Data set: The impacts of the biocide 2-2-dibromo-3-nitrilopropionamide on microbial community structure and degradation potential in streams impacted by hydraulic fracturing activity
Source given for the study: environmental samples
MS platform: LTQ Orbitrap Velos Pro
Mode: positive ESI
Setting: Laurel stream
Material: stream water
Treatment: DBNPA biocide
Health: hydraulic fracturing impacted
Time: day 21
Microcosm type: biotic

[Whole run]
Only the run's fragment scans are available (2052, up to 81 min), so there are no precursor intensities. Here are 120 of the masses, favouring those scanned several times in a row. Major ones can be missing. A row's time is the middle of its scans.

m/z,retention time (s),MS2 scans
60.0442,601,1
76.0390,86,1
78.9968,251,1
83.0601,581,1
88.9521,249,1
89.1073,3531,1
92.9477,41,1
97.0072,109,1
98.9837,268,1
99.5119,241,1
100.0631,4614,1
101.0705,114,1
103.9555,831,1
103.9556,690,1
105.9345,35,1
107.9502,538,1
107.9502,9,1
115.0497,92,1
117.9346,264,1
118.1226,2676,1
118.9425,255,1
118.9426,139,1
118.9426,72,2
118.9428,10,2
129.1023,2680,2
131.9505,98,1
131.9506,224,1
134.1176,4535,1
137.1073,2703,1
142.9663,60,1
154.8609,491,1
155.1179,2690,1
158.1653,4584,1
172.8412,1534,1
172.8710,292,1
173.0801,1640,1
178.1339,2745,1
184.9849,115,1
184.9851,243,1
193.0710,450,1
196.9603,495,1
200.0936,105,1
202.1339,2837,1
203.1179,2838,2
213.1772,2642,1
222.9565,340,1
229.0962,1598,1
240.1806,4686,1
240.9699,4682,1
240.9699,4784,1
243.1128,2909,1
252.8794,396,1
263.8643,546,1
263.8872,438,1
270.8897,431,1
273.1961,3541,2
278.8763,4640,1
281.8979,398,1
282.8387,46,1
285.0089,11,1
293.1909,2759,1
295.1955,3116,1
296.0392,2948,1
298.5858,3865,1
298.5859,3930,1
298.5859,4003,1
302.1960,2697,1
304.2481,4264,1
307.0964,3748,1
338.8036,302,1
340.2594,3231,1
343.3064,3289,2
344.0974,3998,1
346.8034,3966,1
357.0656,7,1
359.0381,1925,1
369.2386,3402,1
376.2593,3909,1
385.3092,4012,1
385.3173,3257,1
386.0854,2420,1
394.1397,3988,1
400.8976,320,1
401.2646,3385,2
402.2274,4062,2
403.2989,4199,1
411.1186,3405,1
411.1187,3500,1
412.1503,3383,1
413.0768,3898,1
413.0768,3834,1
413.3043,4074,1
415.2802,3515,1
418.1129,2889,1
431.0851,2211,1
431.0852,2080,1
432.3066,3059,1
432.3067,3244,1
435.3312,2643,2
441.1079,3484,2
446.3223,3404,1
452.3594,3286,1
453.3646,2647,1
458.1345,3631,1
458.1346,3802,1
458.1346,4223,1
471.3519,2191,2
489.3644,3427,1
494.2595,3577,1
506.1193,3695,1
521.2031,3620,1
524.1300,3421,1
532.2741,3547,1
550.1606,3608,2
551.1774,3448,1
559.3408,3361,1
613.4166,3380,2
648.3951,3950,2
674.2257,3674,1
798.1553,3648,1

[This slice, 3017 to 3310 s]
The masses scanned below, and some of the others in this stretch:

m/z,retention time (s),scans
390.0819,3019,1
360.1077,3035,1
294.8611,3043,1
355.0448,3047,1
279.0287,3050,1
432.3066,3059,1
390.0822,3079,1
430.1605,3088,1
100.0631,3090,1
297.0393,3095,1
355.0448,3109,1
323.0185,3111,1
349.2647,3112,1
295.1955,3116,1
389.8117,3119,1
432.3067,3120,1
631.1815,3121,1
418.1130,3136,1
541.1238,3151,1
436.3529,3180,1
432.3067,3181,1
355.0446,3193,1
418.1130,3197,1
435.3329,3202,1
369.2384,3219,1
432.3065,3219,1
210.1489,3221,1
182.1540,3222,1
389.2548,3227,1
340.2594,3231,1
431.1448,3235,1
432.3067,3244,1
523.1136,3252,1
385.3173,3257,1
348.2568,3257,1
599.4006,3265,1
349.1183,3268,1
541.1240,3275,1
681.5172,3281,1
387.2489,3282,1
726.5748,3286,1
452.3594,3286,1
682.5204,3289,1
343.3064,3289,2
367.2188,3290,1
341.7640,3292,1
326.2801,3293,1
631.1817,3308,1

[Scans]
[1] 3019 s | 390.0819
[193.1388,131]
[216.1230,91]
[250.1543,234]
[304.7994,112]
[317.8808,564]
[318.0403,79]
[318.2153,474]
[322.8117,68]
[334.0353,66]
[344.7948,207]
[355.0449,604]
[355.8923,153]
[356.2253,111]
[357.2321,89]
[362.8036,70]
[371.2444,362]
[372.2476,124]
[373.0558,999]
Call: Precursor loses NH3 to 373.0558, H2O + NH3 to 355.0449.

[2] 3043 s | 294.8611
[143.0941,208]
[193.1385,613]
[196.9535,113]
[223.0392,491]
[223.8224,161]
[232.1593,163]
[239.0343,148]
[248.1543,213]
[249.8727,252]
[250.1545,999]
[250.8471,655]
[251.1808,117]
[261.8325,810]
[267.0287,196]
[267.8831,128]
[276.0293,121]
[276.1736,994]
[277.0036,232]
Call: Unassigned.

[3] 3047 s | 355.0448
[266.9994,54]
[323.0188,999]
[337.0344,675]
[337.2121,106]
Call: Formula only (level 4): ion C18H11O8+; adduct uncertain.

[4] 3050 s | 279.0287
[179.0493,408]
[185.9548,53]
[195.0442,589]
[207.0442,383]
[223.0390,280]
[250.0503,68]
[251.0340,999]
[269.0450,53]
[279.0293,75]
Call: Likely formula C16H6O5 ([M+H]+, ion C16H7O5+).
Possible structures for C16H6O5 [M+H]+ (probability): naphtho[3,2-e][2]benzofuran-1,3,6,11-tetrone, O=c1oc(=O)c2c1ccc1c(=O)c3ccccc3c(=O)c12: 0.05 | naphtho[2,3-f][2]benzofuran-1,3,5,10-tetrone, O=c1oc(=O)c2cc3c(=O)c4ccccc4c(=O)c3cc12: 0.05 | something else: 0.90
Assigned peaks: 179.0493 C13H7O+ (loss of C3O4) | 195.0442 C13H7O2+ (loss of C3O3) | 279.0293 C16H7O5+ (precursor)

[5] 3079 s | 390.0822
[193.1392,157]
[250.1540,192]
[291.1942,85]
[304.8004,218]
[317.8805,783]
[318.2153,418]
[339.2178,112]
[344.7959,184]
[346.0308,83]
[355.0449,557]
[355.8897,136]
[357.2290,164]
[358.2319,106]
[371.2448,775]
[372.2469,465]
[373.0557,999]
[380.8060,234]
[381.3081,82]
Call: Precursor loses NH3 to 373.0557, H2O + NH3 to 355.0449.

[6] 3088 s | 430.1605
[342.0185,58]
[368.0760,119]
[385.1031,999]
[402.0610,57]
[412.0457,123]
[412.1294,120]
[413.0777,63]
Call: Tentative composition C21H24N3O7+.
Possible structures for C21H23N3O7 [M+H]+ (probability): Amicycline, CN(C)C1C(=O)C(C(N)=O)=C(O)C2(O)C(=O)C3=C(O)c4c(ccc(N)c4O)CC3CC12: 0.21 | something else: 0.79
Assigned peaks: 385.1031 C19H17N2O7+ (loss of C2H7N) | 412.1294 C21H20N2O7+•

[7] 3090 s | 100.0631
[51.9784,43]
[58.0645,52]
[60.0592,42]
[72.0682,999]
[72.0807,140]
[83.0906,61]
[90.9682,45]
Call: Precursor loses CO to 72.0682.

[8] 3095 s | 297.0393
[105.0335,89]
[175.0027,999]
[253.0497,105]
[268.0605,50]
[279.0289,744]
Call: Likely formula C16H8O6 ([M+H]+, ion C16H9O6+).
Assigned peaks: 253.0497 C15H9O4+ (loss of CO2)

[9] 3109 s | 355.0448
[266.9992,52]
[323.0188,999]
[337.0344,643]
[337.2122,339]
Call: Precursor loses H2O to 337.0344, CH4O to 323.0188.

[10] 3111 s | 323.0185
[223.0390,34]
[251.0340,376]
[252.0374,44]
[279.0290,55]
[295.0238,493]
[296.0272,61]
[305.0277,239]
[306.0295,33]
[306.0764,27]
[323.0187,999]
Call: Precursor loses CO to 295.0238, CO2 to 279.0290.

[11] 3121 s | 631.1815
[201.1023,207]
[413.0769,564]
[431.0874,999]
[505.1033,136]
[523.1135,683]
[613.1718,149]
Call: Precursor loses H2O to 613.1718. Ranked ion formulas (unconfirmed): C22H35N2O19+, score 0.37.

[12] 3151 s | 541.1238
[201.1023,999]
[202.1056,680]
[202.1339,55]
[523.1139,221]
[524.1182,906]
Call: Precursor loses H2O to 523.1139. Ranked ion formulas (unconfirmed): C21H25N4O11S+, score 0.18.

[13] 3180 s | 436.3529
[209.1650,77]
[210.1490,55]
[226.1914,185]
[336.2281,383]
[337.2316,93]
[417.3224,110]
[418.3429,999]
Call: Ion C25H46N3O3+; neutral C25H45N3O3, RDBE 5; structure open.
Assigned peaks: 209.1650 C12H21N2O+ | 210.1490 C12H20NO2+ | 226.1914 C12H24N3O+ | 336.2281 C18H30N3O3+ (loss of C7H16) | 418.3429 C25H44N3O2+ (loss of H2O)

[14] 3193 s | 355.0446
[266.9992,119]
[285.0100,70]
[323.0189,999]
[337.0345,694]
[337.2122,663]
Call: Precursor loses H2O to 337.0345, CH4O to 323.0189.

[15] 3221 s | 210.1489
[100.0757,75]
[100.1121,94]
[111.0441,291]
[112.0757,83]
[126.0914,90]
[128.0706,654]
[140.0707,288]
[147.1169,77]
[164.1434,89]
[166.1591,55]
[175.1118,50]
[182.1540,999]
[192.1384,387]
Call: Composition C12H20NO2+; not identified further.
Assigned peaks: 100.0757 C5H10NO+ (loss of C7H10O) | 100.1121 C6H14N+ (loss of C6H6O2) | 111.0441 C6H7O2+ (loss of C6H13N) | 112.0757 C6H10NO+ (loss of C6H10O) | 126.0914 C7H12NO+ (loss of C5H8O) | 128.0706 C6H10NO2+ (loss of C6H10) | 140.0707 C7H10NO2+ (loss of C5H10) | 147.1169 C11H15+ (loss of CH5NO2) | 164.1434 C11H18N+ (loss of CH2O2) | 166.1591 C11H20N+ (loss of CO2) | 175.1118 C12H15O+ (loss of H2O + NH3) | 182.1540 C11H20NO+ (loss of CO) | 192.1384 C12H18NO+ (loss of H2O)

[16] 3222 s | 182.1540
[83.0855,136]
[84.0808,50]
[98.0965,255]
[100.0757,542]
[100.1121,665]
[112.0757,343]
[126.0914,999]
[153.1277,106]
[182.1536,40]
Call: Likely formula C11H19NO ([M+H]+, ion C11H20NO+).
Assigned peaks: 83.0855 C6H11+ (loss of C5H9NO) | 84.0808 C5H10N+ (loss of C6H10O) | 98.0965 C6H12N+ (loss of C5H8O) | 100.0757 C5H10NO+ (loss of C6H10) | 100.1121 C6H14N+ (loss of C5H6O) | 112.0757 C6H10NO+ (loss of C5H10) | 126.0914 C7H12NO+ (loss of C4H8) | 153.1277 C10H17O+ (loss of CH3N) | 182.1536 C11H20NO+ (precursor)

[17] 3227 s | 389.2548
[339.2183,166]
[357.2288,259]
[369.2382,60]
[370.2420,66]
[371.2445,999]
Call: Precursor loses H2O to 371.2445, CH4O to 357.2288. Ranked ion formulas (unconfirmed): C20H37O7+, score 0.67; C21H33N4O3+, score 0.24. If right, neutral C20H36O7, [M+H]+. Under C20H37O7+: assigned product ions: 371.2445 C20H35O6+, 357.2288 C19H33O6+, 339.2183 C19H31O5+.

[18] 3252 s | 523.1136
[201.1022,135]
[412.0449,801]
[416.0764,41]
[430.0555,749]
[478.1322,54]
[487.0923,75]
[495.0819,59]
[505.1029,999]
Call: Precursor loses H2O to 505.1029. Ranked ion formulas (unconfirmed): C29H19N2O8+, score 0.39.

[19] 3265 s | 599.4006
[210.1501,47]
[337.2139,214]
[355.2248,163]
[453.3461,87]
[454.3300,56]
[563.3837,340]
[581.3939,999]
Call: Likely formula C30H54N4O8 ([M+H]+, ion C30H55N4O8+).
Possible structures for C30H54N4O8 [M+H]+ (probability): O=C(O)CCCCC(=O)NCCCCCCNC(=O)CCCCC(=O)NCCCCCCNC(=O)CCCCC(=O)O (in silico): 0.13 | O=C(O)CCCCCNC(=O)CCCCCNC(=O)CCCCCNC(=O)CCCCCNC(=O)CCCCC(=O)O: 0.05 | O=C(O)CCCCCNC(=O)CCCCCNC(=O)CCCCC(=O)NCCCCCC(=O)NCCCCCC(=O)O: 0.03 | something else: 0.79
Assigned peaks: 210.1501 C12H20NO2+ | 337.2139 C18H29N2O4+ | 355.2248 C18H31N2O5+ | 563.3837 C30H51N4O6+ (loss of 2 H2O) | 581.3939 C30H53N4O7+ (loss of H2O)

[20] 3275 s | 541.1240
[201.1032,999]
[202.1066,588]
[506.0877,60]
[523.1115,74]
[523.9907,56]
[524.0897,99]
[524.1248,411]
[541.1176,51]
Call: Ranked ion formulas (unconfirmed): C29H21N2O9+, score 0.66. If right, neutral C29H20N2O9, [M+H]+. Under C29H21N2O9+: peaks explained: 523.1115 C29H19N2O8+, 506.0877 C29H16NO8+.

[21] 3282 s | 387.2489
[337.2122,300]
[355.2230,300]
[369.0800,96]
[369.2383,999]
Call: Likely formula C19H34N2O6 ([M+H]+, ion C19H35N2O6+).
Possible structures for C19H34N2O6 [M+H]+ (probability): COC(=O)CCCCC(=O)NCCCCCCNC(=O)CCCCC(=O)O (in silico): 0.14 | something else: 0.86
Assigned peaks: 337.2122 C18H29N2O4+ | 355.2230 C18H31N2O5+ (loss of CH4O) | 369.2383 C19H33N2O5+ (loss of H2O)

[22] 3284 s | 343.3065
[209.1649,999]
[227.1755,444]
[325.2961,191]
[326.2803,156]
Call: Composition C18H39N4O2+; not identified further. Much of the strong signal is not assigned to this ion.

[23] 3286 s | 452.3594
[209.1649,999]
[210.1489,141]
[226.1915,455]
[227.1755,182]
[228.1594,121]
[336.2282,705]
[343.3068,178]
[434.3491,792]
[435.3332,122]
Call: Likely formula C24H45N5O3 ([M+H]+, ion C24H46N5O3+).
Assigned peaks: 209.1649 C12H21N2O+ | 210.1489 C12H20NO2+ | 226.1915 C12H24N3O+ | 227.1755 C12H23N2O2+ | 228.1594 C12H22NO3+ | 336.2282 C18H30N3O3+ (loss of C6H16N2) | 343.3068 C18H39N4O2+ (loss of C6H7NO) | 434.3491 C24H44N5O2+ (loss of H2O) | 435.3332 C24H43N4O3+ (loss of NH3)

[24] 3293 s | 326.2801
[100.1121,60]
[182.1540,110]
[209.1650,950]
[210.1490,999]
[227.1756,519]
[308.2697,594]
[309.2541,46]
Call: Composition C18H36N3O2+; not identified further.
Possible structures for C18H35N3O2 [M+H]+ (probability): O=C1CCCCC(=O)NCCCCCCNCCCCCCN1 (in silico): 0.14 | something else: 0.86
Assigned peaks: 100.1121 C6H14N+ | 182.1540 C11H20NO+ (loss of C7H16N2O) | 209.1650 C12H21N2O+ (loss of C6H15NO) | 210.1490 C12H20NO2+ (loss of C6H16N2) | 227.1756 C12H23N2O2+ (loss of C6H13N) | 308.2697 C18H34N3O+ (loss of H2O) | 309.2541 C18H33N2O2+ (loss of NH3)

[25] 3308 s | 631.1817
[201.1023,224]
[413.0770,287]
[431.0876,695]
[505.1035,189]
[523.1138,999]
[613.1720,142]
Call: Precursor loses H2O to 613.1720. Ranked ion formulas (unconfirmed): C22H35N2O19+, score 0.53. If right, neutral C22H34N2O19, [M+H]+. Under C22H35N2O19+: fragment formulas: 613.1720 C22H33N2O18+, 523.1138 C16H27O19+, 505.1035 C16H25O18+, 413.0770 C10H21O17+, 201.1023 C12H13N2O+.

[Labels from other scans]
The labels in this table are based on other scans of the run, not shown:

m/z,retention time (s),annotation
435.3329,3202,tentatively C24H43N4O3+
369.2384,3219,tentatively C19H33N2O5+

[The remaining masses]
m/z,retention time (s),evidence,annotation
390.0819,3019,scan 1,unknown
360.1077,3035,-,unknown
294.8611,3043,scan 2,unknown
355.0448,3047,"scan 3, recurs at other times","C18H11O8+ (perhaps background, or a peak's tail)"
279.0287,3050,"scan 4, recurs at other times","probably C16H6O5 [M+H]+ (perhaps background, or a peak's tail)"
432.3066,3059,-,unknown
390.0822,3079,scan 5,unknown
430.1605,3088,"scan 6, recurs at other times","tentatively C21H24N3O7+ (perhaps background, or a peak's tail)"
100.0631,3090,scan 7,unknown
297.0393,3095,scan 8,probably C16H8O6 [M+H]+
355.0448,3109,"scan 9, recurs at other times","unknown (perhaps background, or a peak's tail)"
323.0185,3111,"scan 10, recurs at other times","unknown (perhaps background, or a peak's tail)"
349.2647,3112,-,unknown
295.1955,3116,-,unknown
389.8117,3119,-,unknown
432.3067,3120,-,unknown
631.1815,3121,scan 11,unknown
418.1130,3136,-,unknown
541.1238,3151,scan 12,unknown
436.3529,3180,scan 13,C25H46N3O3+
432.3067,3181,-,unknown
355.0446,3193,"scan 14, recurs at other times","unknown (perhaps background, or a peak's tail)"
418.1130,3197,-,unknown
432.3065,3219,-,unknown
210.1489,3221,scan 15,C12H20NO2+
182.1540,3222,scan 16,probably C11H19NO [M+H]+
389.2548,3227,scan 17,unknown
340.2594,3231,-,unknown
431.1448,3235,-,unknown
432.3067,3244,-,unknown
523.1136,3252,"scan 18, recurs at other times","unknown (perhaps background, or a peak's tail)"
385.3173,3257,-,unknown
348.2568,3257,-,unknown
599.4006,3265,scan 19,probably C30H54N4O8 [M+H]+
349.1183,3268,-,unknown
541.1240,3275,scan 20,unknown
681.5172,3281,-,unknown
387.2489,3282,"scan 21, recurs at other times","probably C19H34N2O6 [M+H]+ (perhaps background, or a peak's tail)"
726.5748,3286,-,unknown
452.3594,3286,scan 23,probably C24H45N5O3 [M+H]+
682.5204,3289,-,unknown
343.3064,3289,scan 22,probably C18H39N4O2+ (the spectrum may be mixed)
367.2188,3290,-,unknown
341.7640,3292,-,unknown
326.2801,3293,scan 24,C18H36N3O2+
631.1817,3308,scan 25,unknown